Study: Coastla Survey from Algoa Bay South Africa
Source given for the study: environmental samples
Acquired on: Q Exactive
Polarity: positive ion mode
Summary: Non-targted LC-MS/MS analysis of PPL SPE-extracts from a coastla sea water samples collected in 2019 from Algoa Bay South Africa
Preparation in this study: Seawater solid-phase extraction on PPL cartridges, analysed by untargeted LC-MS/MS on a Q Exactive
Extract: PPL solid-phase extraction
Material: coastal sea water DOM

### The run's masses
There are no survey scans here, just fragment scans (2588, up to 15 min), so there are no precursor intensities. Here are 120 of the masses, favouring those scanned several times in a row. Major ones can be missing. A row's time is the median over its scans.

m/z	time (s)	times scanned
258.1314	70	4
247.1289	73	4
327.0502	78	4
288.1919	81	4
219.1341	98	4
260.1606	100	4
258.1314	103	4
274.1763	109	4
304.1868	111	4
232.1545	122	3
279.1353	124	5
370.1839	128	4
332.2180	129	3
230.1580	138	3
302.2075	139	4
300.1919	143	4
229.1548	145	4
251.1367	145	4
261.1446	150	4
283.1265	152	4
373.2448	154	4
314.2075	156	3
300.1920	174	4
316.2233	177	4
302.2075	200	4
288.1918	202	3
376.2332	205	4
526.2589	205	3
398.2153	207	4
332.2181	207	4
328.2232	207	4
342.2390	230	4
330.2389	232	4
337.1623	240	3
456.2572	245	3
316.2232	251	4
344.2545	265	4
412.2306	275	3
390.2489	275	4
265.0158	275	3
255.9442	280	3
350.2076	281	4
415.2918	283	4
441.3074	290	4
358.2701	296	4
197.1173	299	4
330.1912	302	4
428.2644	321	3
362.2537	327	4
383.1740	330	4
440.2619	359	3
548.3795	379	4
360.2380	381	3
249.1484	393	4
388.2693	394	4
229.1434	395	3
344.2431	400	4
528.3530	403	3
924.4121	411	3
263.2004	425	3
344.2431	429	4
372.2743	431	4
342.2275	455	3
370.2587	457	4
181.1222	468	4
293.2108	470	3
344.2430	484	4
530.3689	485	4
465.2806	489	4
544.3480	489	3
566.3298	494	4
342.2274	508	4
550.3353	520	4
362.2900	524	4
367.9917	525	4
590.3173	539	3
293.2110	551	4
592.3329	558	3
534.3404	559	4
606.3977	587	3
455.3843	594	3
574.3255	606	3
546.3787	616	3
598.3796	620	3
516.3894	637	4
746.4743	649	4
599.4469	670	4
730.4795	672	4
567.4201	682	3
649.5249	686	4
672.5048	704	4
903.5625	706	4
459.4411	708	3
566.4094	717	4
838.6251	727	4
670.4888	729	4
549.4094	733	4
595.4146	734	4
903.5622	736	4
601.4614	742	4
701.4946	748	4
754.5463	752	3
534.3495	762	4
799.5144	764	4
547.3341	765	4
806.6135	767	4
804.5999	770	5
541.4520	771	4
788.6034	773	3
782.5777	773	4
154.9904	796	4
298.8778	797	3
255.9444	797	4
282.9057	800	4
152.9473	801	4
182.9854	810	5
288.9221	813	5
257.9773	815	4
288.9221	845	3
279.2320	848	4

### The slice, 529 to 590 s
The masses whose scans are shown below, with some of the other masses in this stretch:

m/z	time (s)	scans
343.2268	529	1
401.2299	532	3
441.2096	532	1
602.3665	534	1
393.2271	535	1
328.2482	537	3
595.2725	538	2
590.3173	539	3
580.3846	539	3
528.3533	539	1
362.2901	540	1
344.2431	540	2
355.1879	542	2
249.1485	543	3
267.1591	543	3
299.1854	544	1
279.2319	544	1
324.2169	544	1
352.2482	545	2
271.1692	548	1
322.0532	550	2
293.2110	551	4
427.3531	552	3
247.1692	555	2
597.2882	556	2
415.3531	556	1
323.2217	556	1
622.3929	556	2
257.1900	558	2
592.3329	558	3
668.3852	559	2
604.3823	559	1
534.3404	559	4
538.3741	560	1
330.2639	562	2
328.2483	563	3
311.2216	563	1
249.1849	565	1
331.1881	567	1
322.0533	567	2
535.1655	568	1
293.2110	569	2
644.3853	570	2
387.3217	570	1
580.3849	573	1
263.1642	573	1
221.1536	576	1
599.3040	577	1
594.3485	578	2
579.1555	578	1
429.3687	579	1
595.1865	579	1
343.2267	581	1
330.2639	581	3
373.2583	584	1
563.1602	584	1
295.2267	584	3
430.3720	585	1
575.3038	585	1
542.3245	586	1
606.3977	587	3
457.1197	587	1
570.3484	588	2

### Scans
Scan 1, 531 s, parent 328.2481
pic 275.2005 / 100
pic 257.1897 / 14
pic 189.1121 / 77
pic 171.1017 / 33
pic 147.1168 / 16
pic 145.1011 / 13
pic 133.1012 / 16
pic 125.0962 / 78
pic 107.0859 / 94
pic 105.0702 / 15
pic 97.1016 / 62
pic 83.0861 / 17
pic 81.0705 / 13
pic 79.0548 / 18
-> Ion formula C18H34NO4+; adduct and structure open. Confidence 1.00.
Peak formulas, by exact mass: 275.2005 C18H27O2+; 257.1897 C18H25O+; 189.1121 C9H17O4+; 171.1017 C9H15O3+; 147.1168 C11H15+; 145.1011 C11H13+; 133.1012 C10H13+; 125.0962 C8H13O+; 107.0859 C8H11+; 105.0702 C8H9+; 97.1016 C7H13+; 83.0861 C6H11+; 81.0705 C6H9+; 79.0548 C6H7+

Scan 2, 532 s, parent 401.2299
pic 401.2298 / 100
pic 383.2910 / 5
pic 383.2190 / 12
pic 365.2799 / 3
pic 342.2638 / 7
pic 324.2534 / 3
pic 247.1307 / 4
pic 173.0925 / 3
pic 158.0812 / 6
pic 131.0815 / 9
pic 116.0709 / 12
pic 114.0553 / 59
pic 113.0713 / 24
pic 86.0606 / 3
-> Tentative composition C22H34NaO5+. This spectrum alone may not be enough to confirm it.

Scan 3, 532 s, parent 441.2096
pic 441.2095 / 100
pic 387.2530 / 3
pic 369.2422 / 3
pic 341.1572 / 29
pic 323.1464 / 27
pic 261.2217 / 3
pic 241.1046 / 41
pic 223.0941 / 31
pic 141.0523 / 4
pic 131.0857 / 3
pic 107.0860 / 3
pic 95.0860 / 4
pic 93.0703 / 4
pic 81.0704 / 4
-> Ion C20H34NaO9+, likely [M+Na]+ of C20H34O9; structure open. Confidence 0.95.
Peak formulas, by exact mass: 441.2095 precursor; 341.1572 C15H26NaO7+; 323.1464 C15H24NaO6+; 261.2217 C18H29O+; 241.1046 C10H18NaO5+; 223.0941 C10H16NaO4+; 141.0523 C5H10NaO3+; 131.0857 C10H11+; 107.0860 C8H11+; 95.0860 C7H11+; 93.0703 C7H9+; 81.0704 C6H9+

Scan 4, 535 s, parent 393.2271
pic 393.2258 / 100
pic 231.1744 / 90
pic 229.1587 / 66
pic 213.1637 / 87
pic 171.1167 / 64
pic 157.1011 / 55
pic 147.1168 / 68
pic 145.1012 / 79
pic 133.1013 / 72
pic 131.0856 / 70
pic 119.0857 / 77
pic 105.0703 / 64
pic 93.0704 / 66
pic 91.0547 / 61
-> Ion formula C22H33O6+; adduct and structure open. Confidence 1.00.
Peak formulas, by exact mass: 393.2258 precursor; 231.1744 C16H23O+; 229.1587 C16H21O+; 213.1637 C16H21+; 171.1167 C13H15+; 157.1011 C12H13+; 147.1168 C11H15+; 145.1012 C11H13+; 133.1013 C10H13+; 131.0856 C10H11+; 119.0857 C9H11+; 105.0703 C8H9+; 93.0704 C7H9+; 91.0547 C7H7+

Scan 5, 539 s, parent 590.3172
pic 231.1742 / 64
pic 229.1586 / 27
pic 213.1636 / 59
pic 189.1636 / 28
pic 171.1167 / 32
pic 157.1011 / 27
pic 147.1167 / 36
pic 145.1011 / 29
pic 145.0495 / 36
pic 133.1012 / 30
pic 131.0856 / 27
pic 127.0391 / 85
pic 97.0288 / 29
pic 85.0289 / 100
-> Ion C28H48NO12+, likely [M+NH4]+ of C28H44O12; structure open. Confidence 1.00.
Peak formulas, by exact mass: 231.1742 C16H23O+; 229.1586 C16H21O+; 213.1636 C16H21+; 189.1636 C14H21+; 171.1167 C13H15+; 157.1011 C12H13+; 147.1167 C11H15+; 145.1011 C11H13+; 145.0495 C6H9O4+; 133.1012 C10H13+; 131.0856 C10H11+; 127.0391 C6H7O3+; 97.0288 C5H5O2+; 85.0289 C4H5O2+

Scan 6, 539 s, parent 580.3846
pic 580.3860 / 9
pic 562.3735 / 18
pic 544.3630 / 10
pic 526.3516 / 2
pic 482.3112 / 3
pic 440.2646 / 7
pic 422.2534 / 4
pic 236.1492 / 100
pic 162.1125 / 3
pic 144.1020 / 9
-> Ion formula C32H54NO8+; adduct and structure open. Confidence 0.95.
Peak formulas, by exact mass: 580.3860 precursor; 562.3735 C32H52NO7+; 544.3630 C32H50NO6+; 440.2646 C23H38NO7+; 236.1492 C10H22NO5+; 144.1020 C7H14NO2+

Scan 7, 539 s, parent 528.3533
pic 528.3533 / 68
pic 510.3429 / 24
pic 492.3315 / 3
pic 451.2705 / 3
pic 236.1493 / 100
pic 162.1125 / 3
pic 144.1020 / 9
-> A weak lead: LDGTS 18:3;O2, C28H49NO8, [M+H]+. Confidence 0.74.
Peak formulas, by exact mass: 528.3533 precursor; 510.3429 C28H48NO7+; 236.1493 C10H22NO5+; 144.1020 C7H14NO2+

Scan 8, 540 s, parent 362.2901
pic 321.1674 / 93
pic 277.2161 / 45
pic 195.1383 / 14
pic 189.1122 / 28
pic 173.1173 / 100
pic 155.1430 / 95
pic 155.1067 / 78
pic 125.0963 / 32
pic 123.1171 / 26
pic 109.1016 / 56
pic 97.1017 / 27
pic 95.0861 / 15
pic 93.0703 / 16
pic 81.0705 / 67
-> A weak lead: FA 19:1;O3, C19H36O5, [M+NH4]+. Confidence 0.68.
Peak formulas, by exact mass: 277.2161 C18H29O2+; 195.1383 C12H19O2+; 189.1122 C9H17O4+; 173.1173 C9H17O3+; 155.1430 C10H19O+; 155.1067 C9H15O2+; 125.0963 C8H13O+; 123.1171 C9H15+; 109.1016 C8H13+; 97.1017 C7H13+; 95.0861 C7H11+; 93.0703 C7H9+; 81.0705 C6H9+

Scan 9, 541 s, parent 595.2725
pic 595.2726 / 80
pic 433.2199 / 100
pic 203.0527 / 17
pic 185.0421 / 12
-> Comes out with scan 5, and together they fit one molecule, C28H44O12, as [M+NH4]+ there and [M+Na]+ here. So this ion is probably C28H44NaO12+.
Peak formulas, by exact mass: 595.2726 precursor; 433.2199 C22H34NaO7+; 203.0527 C6H12NaO6+; 185.0421 C6H10NaO5+

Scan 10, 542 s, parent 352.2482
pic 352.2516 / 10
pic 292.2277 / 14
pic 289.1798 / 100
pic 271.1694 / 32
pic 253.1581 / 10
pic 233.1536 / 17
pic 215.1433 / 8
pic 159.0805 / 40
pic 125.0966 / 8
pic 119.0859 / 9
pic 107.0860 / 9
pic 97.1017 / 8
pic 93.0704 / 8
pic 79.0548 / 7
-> Ion C20H34NO4+, likely [M+NH4]+ of C20H30O4; structure open. Confidence 0.79.
Peak formulas, by exact mass: 352.2516 precursor; 292.2277 C18H30NO2+; 289.1798 C18H25O3+; 271.1694 C18H23O2+; 233.1536 C15H21O2+; 159.0805 C11H11O+; 125.0966 C8H13O+; 119.0859 C9H11+; 107.0860 C8H11+; 97.1017 C7H13+; 93.0704 C7H9+; 79.0548 C6H7+

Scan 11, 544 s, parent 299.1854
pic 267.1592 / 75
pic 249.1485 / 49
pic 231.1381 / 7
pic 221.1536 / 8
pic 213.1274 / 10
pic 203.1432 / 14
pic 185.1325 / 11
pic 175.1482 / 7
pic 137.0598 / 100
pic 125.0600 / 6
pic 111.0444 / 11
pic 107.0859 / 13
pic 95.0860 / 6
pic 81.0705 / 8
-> Ion C16H27O5+, likely [M+H]+ of C16H26O5; structure open. Confidence 0.97.
Peak formulas, by exact mass: 267.1592 C15H23O4+; 249.1485 C15H21O3+; 231.1381 C15H19O2+; 221.1536 C14H21O2+; 213.1274 C15H17O+; 203.1432 C14H19O+; 185.1325 C14H17+; 175.1482 C13H19+; 137.0598 C8H9O2+; 125.0600 C7H9O2+; 111.0444 C6H7O2+; 107.0859 C8H11+; 95.0860 C7H11+; 81.0705 C6H9+
Possible structures for C16H26O5 [M+H]+ (probability): 9-(2-methoxy-3,4-dimethyl-5-oxofuran-2-yl)nonanoic acid, COC1(CCCCCCCCC(=O)O)OC(=O)C(C)=C1C (in silico) 13%; none of these 87%

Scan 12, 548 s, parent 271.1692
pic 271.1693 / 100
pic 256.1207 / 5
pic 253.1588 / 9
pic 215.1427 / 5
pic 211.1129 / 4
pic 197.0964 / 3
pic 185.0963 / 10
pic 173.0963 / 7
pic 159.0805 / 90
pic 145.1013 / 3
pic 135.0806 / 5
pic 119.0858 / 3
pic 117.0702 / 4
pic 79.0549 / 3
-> Ion formula C18H23O2+; adduct and structure open. Confidence 1.00.
Peak formulas, by exact mass: 271.1693 precursor; 253.1588 C18H21O+; 215.1427 C15H19O+; 211.1129 C15H15O+; 185.0963 C13H13O+; 173.0963 C12H13O+; 159.0805 C11H11O+; 135.0806 C9H11O+; 117.0702 C9H9+

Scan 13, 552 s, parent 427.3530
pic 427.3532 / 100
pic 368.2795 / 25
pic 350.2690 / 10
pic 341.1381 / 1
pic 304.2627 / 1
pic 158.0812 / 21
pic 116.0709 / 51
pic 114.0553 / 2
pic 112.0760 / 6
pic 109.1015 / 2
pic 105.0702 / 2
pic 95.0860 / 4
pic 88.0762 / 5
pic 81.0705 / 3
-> Ion formula C24H47N2O4+; adduct and structure open. Confidence 0.99.
Peak formulas, by exact mass: 427.3532 precursor; 368.2795 C21H38NO4+; 350.2690 C21H36NO3+; 158.0812 C7H12NO3+; 116.0709 C5H10NO2+; 112.0760 C6H10NO+; 95.0860 C7H11+; 88.0762 C4H10NO+; 81.0705 C6H9+

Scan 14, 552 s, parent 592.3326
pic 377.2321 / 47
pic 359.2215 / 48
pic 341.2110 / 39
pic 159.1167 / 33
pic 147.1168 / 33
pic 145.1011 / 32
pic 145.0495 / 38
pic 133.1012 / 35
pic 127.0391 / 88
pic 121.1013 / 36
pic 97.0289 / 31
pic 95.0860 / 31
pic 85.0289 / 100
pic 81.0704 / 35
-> Ion C28H50NO12+, likely [M+NH4]+ of C28H46O12; structure open. Confidence 1.00.
Peak formulas, by exact mass: 159.1167 C12H15+; 147.1168 C11H15+; 145.1011 C11H13+; 145.0495 C6H9O4+; 133.1012 C10H13+; 127.0391 C6H7O3+; 121.1013 C9H13+; 97.0289 C5H5O2+; 95.0860 C7H11+; 85.0289 C4H5O2+; 81.0704 C6H9+

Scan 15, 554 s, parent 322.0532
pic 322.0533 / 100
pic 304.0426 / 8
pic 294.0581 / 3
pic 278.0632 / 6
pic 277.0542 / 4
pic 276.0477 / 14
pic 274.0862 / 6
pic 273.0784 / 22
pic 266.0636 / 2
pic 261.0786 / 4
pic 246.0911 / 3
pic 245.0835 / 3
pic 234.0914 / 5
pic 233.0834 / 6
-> Ion C18H12NO3S+, likely [M+H]+ of C18H11NO3S; structure open. Confidence 0.71.
Peak formulas, by exact mass: 322.0533 precursor; 304.0426 C18H10NO2S+; 294.0581 C17H12NO2S+; 278.0632 C17H12NOS+; 276.0477 C17H10NOS+; 274.0862 C18H12NO2+; 273.0784 C18H11NO2+•; 266.0636 C16H12NOS+; 261.0786 C17H11NO2+•; 246.0911 C17H12NO+; 245.0835 C17H11NO+•; 234.0914 C16H12NO+; 233.0834 C16H11NO+•

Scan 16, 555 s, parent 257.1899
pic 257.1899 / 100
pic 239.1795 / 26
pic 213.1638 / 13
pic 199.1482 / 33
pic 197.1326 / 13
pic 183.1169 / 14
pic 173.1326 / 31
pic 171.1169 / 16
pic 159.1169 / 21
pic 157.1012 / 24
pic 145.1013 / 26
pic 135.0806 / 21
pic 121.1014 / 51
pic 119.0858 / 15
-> Ion formula C18H25O+; adduct and structure open. Confidence 1.00.
Peak formulas, by exact mass: 257.1899 precursor; 239.1795 C18H23+; 213.1638 C16H21+; 199.1482 C15H19+; 197.1326 C15H17+; 183.1169 C14H15+; 173.1326 C13H17+; 171.1169 C13H15+; 159.1169 C12H15+; 157.1012 C12H13+; 145.1013 C11H13+; 135.0806 C9H11O+; 121.1014 C9H13+; 119.0858 C9H11+

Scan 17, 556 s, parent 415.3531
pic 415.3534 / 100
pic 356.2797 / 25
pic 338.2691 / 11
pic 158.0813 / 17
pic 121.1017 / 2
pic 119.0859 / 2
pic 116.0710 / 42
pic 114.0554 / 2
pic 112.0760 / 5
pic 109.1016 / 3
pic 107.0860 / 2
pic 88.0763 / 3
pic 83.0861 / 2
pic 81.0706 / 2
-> Precursor loses C3H9N to 356.2797. Formula candidates: C23H47N2O4+ 0.80. The first would be C23H46N2O4 as [M+H]+. Assuming C23H47N2O4+: assigned product ions: 356.2797 C20H38NO4+, 338.2691 C20H36NO3+, 158.0813 C7H12NO3+, 119.0859 C9H11+, 116.0710 C5H10NO2+, 114.0554 C5H8NO2+, 112.0760 C6H10NO+, 109.1016 C8H13+, 88.0763 C4H10NO+, 81.0706 C6H9+. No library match.

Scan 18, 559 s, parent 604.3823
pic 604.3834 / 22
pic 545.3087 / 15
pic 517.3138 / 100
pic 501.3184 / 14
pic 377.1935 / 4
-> Precursor loses C3H9N to 545.3087. Formula candidates: C27H59NO11P+ 0.72; C32H55NNaO8+ 0.22. The first would be C27H58NO11P as [M+H]+. Assuming C27H59NO11P+: assigned ions: 545.3087 C24H50O11P+, 517.3138 C23H50O10P+, 501.3184 C23H50O9P+, 377.1935 C14H34O9P+. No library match.

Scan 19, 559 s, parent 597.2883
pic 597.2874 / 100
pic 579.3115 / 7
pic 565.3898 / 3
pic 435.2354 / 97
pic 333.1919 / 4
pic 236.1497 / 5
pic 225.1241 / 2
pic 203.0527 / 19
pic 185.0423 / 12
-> Appears at about the same time as scan 14, and the two masses fit one molecule, C28H46O12, as [M+NH4]+ there and [M+Na]+ here. So this ion is probably C28H46NaO12+.
Peak formulas, by exact mass: 597.2874 precursor; 435.2354 C22H36NaO7+; 333.1919 C16H29O7+; 203.0527 C6H12NaO6+; 185.0423 C6H10NaO5+

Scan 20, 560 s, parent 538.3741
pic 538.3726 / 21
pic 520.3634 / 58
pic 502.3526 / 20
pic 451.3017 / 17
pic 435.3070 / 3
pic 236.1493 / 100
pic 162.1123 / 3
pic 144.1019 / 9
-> Tentative composition C30H52NO7+.
Peak formulas, by exact mass: 538.3726 precursor; 520.3634 C30H50NO6+; 502.3526 C30H48NO5+; 236.1493 C10H22NO5+; 144.1019 C7H14NO2+

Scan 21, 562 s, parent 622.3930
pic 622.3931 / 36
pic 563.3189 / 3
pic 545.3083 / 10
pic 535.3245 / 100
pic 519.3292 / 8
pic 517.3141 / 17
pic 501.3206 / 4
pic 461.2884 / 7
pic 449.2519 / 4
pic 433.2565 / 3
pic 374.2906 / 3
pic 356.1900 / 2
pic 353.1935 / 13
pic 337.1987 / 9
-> Formula: undetermined. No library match.

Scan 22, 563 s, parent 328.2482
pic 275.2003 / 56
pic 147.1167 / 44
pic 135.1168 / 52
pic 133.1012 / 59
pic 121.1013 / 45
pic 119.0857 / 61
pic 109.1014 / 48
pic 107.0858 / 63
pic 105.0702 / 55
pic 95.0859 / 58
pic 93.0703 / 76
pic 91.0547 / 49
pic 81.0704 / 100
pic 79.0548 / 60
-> Ion formula C18H34NO4+; adduct and structure open. Confidence 1.00.
Peak formulas, by exact mass: 275.2003 C18H27O2+; 147.1167 C11H15+; 135.1168 C10H15+; 133.1012 C10H13+; 121.1013 C9H13+; 119.0857 C9H11+; 109.1014 C8H13+; 107.0858 C8H11+; 105.0702 C8H9+; 95.0859 C7H11+; 93.0703 C7H9+; 91.0547 C7H7+; 81.0704 C6H9+; 79.0548 C6H7+

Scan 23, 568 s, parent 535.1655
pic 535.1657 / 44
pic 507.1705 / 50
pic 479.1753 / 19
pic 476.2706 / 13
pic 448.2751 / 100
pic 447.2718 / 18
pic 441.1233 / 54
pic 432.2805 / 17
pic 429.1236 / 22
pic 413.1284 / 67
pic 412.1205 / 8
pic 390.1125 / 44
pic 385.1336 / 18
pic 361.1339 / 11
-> Ion C35H23N2O4+, likely [M+H]+ of C35H22N2O4; structure open. Confidence 0.90.
Peak formulas, by exact mass: 535.1657 precursor; 507.1705 C34H23N2O3+; 479.1753 C33H23N2O2+; 441.1233 C29H17N2O3+; 429.1236 C28H17N2O3+; 413.1284 C28H17N2O2+; 390.1125 C26H16NO3+; 385.1336 C27H17N2O+; 361.1339 C25H17N2O+
Possible structures for C35H22N2O4 [M+H]+ (probability): O=C1C(=Cc2ccc(O)cc2)c2[nH]c3ccccc3c2C1=C1C(=O)C(c2ccc(O)cc2)c2[nH]c3ccccc3c21 (in silico) 14%; none of these 86%

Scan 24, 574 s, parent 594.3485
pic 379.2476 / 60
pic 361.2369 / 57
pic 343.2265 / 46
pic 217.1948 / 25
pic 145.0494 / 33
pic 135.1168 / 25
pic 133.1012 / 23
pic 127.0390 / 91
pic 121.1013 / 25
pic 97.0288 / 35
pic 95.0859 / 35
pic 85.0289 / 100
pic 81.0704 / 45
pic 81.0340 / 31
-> Ion C28H52NO12+, likely [M+NH4]+ of C28H48O12; structure open. Confidence 1.00.
Peak formulas, by exact mass: 217.1948 C16H25+; 145.0494 C6H9O4+; 135.1168 C10H15+; 133.1012 C10H13+; 127.0390 C6H7O3+; 121.1013 C9H13+; 97.0288 C5H5O2+; 95.0859 C7H11+; 85.0289 C4H5O2+; 81.0704 C6H9+; 81.0340 C5H5O+

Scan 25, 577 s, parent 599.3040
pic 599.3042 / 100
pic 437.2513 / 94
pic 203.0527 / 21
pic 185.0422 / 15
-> Comes out with scan 24, and together they fit one molecule, C28H48O12, as [M+NH4]+ there and [M+Na]+ here. That would make the ion C28H48NaO12+.
Peak formulas, by exact mass: 599.3042 precursor; 437.2513 C22H38NaO7+; 203.0527 C6H12NaO6+; 185.0422 C6H10NaO5+
Possible structures for C28H48O12 [M+Na]+ (probability): CCCCCCCCCCCCCCCC(=O)OCC(O)C1OC(=O)C(OC2OC(CO)C(O)C(O)C2O)=C1O 18%; CCCCCC=CCC=CCCCCCC(=O)OCC1OC(CO)(OC2OC(CO)C(O)C(O)C2O)C(O)C1O 8%; CCCCCC=CCC=CCCCCCC(=O)OCC1OC(OC2(CO)OC(CO)C(O)C2O)C(O)C(O)C1O (in silico) 3%; none of these 71%

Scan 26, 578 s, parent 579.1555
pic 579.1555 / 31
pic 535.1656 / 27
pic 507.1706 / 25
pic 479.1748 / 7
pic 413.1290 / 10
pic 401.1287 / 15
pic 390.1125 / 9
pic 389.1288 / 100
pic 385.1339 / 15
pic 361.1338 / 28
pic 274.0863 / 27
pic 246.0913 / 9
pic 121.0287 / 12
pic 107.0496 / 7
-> Tentative composition C36H23N2O6+. Confidence 0.83.
Peak formulas, by exact mass: 579.1555 precursor; 535.1656 C35H23N2O4+; 507.1706 C34H23N2O3+; 479.1748 C33H23N2O2+; 413.1290 C28H17N2O2+; 401.1287 C27H17N2O2+; 390.1125 C26H16NO3+; 389.1288 C26H17N2O2+; 385.1339 C27H17N2O+; 361.1338 C25H17N2O+; 274.0863 C18H12NO2+; 246.0913 C17H12NO+; 121.0287 C7H5O2+; 107.0496 C7H7O+

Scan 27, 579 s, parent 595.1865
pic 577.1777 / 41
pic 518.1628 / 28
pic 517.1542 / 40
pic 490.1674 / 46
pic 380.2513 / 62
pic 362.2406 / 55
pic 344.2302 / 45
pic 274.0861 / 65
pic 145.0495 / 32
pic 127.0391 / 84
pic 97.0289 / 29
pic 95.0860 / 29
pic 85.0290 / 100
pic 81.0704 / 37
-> Tentative composition C24H35O17+. Confidence 0.81.
Peak formulas, by exact mass: 577.1777 C24H33O16+; 518.1628 C22H30O14+•; 517.1542 C22H29O14+; 490.1674 C21H30O13+•; 145.0495 C6H9O4+; 127.0391 C6H7O3+; 97.0289 C5H5O2+; 95.0860 C7H11+; 85.0290 C4H5O2+; 81.0704 C6H9+

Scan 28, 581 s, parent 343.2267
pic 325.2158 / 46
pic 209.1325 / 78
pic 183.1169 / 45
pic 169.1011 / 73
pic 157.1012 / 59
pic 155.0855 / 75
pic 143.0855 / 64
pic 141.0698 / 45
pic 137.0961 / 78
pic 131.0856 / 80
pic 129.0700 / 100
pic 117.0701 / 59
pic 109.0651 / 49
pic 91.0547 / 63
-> Ion formula C22H31O3+; adduct and structure open. Confidence 1.00.
Peak formulas, by exact mass: 325.2158 C22H29O2+; 209.1325 C16H17+; 183.1169 C14H15+; 169.1011 C13H13+; 157.1012 C12H13+; 155.0855 C12H11+; 143.0855 C11H11+; 141.0698 C11H9+; 137.0961 C9H13O+; 131.0856 C10H11+; 129.0700 C10H9+; 117.0701 C9H9+; 109.0651 C7H9O+; 91.0547 C7H7+

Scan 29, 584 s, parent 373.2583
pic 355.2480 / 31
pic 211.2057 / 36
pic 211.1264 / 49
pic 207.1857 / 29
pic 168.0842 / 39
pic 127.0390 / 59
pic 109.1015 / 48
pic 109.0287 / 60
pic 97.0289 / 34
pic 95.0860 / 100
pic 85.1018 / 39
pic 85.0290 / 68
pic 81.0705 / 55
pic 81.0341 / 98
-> Ion formula C20H37O6+; adduct and structure open. Confidence 0.99.
Peak formulas, by exact mass: 355.2480 C20H35O5+; 211.2057 C14H27O+; 127.0390 C6H7O3+; 109.1015 C8H13+; 109.0287 C6H5O2+; 97.0289 C5H5O2+; 95.0860 C7H11+; 85.1018 C6H13+; 85.0290 C4H5O2+; 81.0705 C6H9+; 81.0341 C5H5O+

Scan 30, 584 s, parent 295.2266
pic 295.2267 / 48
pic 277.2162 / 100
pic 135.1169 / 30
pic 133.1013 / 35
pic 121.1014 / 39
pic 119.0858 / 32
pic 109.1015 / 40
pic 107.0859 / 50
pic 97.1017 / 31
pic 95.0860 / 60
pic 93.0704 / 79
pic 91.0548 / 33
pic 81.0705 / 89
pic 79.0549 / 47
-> Ion formula C18H31O3+; adduct and structure open. Confidence 1.00.
Peak formulas, by exact mass: 295.2267 precursor; 277.2162 C18H29O2+; 135.1169 C10H15+; 133.1013 C10H13+; 121.1014 C9H13+; 119.0858 C9H11+; 109.1015 C8H13+; 107.0859 C8H11+; 97.1017 C7H13+; 95.0860 C7H11+; 93.0704 C7H9+; 91.0548 C7H7+; 81.0705 C6H9+; 79.0549 C6H7+

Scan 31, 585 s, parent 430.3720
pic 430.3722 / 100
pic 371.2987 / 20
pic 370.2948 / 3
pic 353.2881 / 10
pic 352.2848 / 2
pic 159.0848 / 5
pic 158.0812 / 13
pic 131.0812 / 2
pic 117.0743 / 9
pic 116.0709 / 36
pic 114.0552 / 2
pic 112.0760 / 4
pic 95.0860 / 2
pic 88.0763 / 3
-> Precursor loses C3H9N to 371.2987. Low-mass fragments fit 158.0812 C7H12NO3+, 116.0709 C5H10NO2+, 114.0552 C5H8NO2+, 112.0760 C6H10NO+, 88.0763 C4H10NO+. Formula: undetermined. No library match.

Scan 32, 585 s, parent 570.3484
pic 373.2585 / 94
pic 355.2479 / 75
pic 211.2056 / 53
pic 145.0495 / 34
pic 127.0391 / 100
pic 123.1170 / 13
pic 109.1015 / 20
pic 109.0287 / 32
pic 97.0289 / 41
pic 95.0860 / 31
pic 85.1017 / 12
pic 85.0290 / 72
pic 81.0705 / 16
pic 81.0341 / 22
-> Tentatively CCCCCCCCCCCCCC(=O)OCC1OC(OC2OC(CO)C(O)C(O)C2O)C(O)C(O)C1O or a related isomer (C26H48O12, [M+NH4]+). Confidence 0.52.
Peak formulas, by exact mass: 373.2585 C20H37O6+; 211.2056 C14H27O+; 145.0495 C6H9O4+; 127.0391 C6H7O3+; 123.1170 C9H15+; 109.1015 C8H13+; 109.0287 C6H5O2+; 97.0289 C5H5O2+; 95.0860 C7H11+; 85.1017 C6H13+; 85.0290 C4H5O2+; 81.0705 C6H9+; 81.0341 C5H5O+
Possible structures for C26H48O12 [M+NH4]+ (probability): CCCCCCCCCCCCCC(=O)OCC1OC(OC2OC(CO)C(O)C(O)C2O)C(O)C(O)C1O 10%; CCCCCCCCCCCCCC(=O)OCC1OC(OC2(CO)OC(CO)C(O)C2O)C(O)C(O)C1O 4%; none of these 86%

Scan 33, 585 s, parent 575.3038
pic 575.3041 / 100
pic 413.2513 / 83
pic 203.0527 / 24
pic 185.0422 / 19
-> Comes out with scan 32, and together they fit one molecule, C26H48O12, as [M+NH4]+ there and [M+Na]+ here. That would make the ion C26H48NaO12+.
Peak formulas, by exact mass: 575.3041 precursor; 413.2513 C20H38NaO7+; 203.0527 C6H12NaO6+; 185.0422 C6H10NaO5+
Possible structures for C26H48O12 [M+Na]+ (probability): CCCCCCCCCCCCCC(=O)OCC1(OC2OC(CO)C(O)C(O)C2O)OC(CO)C(O)C1O 28%; CCCCCCCCCCCCCC(=O)OCC1OC(OC2(CO)OC(CO)C(O)C2O)C(O)C(O)C1O 14%; CCCCCCCCCCCCCC(=O)OCC1OC(OC2OC(CO)C(O)C(O)C2O)C(O)C(O)C1O 9%; CCCCCCCCCCCCCC(=O)OCC1OC(CO)(OC2OC(CO)C(O)C(O)C2O)C(O)C1O 8%; CCCCCCCCCCCCCC(=O)OC1C(O)C(CO)OC(OC2(CO)OC(CO)C(O)C2O)C1O 8%; none of these 33%

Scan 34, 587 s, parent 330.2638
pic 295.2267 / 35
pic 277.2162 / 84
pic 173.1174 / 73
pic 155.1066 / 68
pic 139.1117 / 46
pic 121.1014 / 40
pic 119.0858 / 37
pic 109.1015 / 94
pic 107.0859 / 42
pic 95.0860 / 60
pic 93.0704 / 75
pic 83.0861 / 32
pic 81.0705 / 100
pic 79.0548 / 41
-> Ion C18H36NO4+, likely [M+NH4]+ of C18H32O4; structure open. Confidence 0.97.
Peak formulas, by exact mass: 295.2267 C18H31O3+; 277.2162 C18H29O2+; 173.1174 C9H17O3+; 155.1066 C9H15O2+; 139.1117 C9H15O+; 121.1014 C9H13+; 119.0858 C9H11+; 109.1015 C8H13+; 107.0859 C8H11+; 95.0860 C7H11+; 93.0704 C7H9+; 83.0861 C6H11+; 81.0705 C6H9+; 79.0548 C6H7+

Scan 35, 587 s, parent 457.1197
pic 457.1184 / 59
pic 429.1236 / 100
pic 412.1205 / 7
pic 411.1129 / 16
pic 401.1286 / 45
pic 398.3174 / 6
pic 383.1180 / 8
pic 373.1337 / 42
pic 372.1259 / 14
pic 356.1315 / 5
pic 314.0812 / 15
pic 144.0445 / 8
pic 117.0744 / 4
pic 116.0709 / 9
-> Ion C29H17N2O4+, likely [M+H]+ of C29H16N2O4; structure open. Confidence 0.80.
Peak formulas, by exact mass: 457.1184 precursor; 429.1236 C28H17N2O3+; 411.1129 C28H15N2O2+; 401.1286 C27H17N2O2+; 383.1180 C27H15N2O+; 373.1337 C26H17N2O+; 372.1259 C26H16N2O+•; 314.0812 C20H12NO3+; 144.0445 C9H6NO+

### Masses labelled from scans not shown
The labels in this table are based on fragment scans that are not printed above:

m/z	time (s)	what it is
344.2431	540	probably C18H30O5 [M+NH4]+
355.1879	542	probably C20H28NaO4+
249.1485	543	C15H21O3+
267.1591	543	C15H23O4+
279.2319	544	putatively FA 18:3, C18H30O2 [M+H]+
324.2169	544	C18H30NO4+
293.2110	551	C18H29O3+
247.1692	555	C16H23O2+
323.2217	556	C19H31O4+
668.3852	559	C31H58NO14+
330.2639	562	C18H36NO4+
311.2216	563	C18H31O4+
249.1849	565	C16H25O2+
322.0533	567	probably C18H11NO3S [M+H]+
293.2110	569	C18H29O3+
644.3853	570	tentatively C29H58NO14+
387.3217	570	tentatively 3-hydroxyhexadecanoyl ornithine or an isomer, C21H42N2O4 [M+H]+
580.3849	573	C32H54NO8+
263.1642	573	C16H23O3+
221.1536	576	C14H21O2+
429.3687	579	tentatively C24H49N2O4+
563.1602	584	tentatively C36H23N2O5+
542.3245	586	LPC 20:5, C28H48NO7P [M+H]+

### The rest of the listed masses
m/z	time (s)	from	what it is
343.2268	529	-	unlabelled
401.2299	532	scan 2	tentatively C22H34NaO5+
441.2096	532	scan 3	probably C20H34O9 [M+Na]+
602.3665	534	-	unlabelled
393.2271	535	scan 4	C22H33O6+
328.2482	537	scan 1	C18H34NO4+
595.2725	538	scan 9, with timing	probably [M+Na]+ of the molecule that gives 590.3173 (C28H44O12)
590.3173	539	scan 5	probably C28H44O12 [M+NH4]+
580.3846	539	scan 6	C32H54NO8+
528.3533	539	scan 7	tentatively LDGTS 18:3;O2, C28H49NO8 [M+H]+
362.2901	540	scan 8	tentatively FA 19:1;O3, C19H36O5 [M+NH4]+
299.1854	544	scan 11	probably C16H26O5 [M+H]+
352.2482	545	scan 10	probably C20H30O4 [M+NH4]+
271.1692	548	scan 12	C18H23O2+
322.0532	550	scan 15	probably C18H11NO3S [M+H]+
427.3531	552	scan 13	C24H47N2O4+
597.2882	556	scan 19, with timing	probably [M+Na]+ of the molecule that gives 592.3329 (C28H46O12)
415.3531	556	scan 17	unlabelled
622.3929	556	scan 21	unlabelled
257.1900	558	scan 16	C18H25O+
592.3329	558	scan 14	probably C28H46O12 [M+NH4]+
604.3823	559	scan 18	unlabelled
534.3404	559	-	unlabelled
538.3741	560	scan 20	tentatively C30H52NO7+
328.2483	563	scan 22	C18H34NO4+
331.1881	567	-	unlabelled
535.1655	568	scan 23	probably C35H22N2O4 [M+H]+
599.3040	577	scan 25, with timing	probably [M+Na]+ of the molecule that gives 594.3485 (C28H48O12)
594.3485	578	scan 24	probably C28H48O12 [M+NH4]+
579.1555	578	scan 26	tentatively C36H23N2O6+
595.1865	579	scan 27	tentatively C24H35O17+
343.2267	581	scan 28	C22H31O3+
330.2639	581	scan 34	probably C18H32O4 [M+NH4]+
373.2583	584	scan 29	C20H37O6+
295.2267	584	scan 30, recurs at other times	C18H31O3+ (perhaps background, or a peak's tail)
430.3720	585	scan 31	unlabelled
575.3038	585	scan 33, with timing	probably [M+Na]+ of the molecule that gives 570.3484 (C26H48O12)
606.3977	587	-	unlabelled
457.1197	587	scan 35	probably C29H16N2O4 [M+H]+
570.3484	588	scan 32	tentatively CCCCCCCCCCCCCC(=O)OCC1OC(OC2OC(CO)C(O)C(O)C2O)C(O)C(O)C1O or an isomer, C26H48O12 [M+NH4]+

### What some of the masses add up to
- At 539 s, 2 masses probably come from one molecule, C28H44O12: 590.3173 [M+NH4]+ and 595.2725 [M+Na]+.
- At 558 s, 2 masses probably come from one molecule, C28H46O12: 592.3329 [M+NH4]+ and 597.2882 [M+Na]+.
- At 578 s, 2 masses probably come from one molecule, C28H48O12: 594.3485 [M+NH4]+ and 599.3040 [M+Na]+.
- At 588 s, 2 masses probably come from one molecule, tentatively CCCCCCCCCCCCCC(=O)OCC1OC(OC2OC(CO)C(O)C(O)C2O)C(O)C(O)C1O or an isomer (C26H48O12): 570.3484 [M+NH4]+ and 575.3038 [M+Na]+.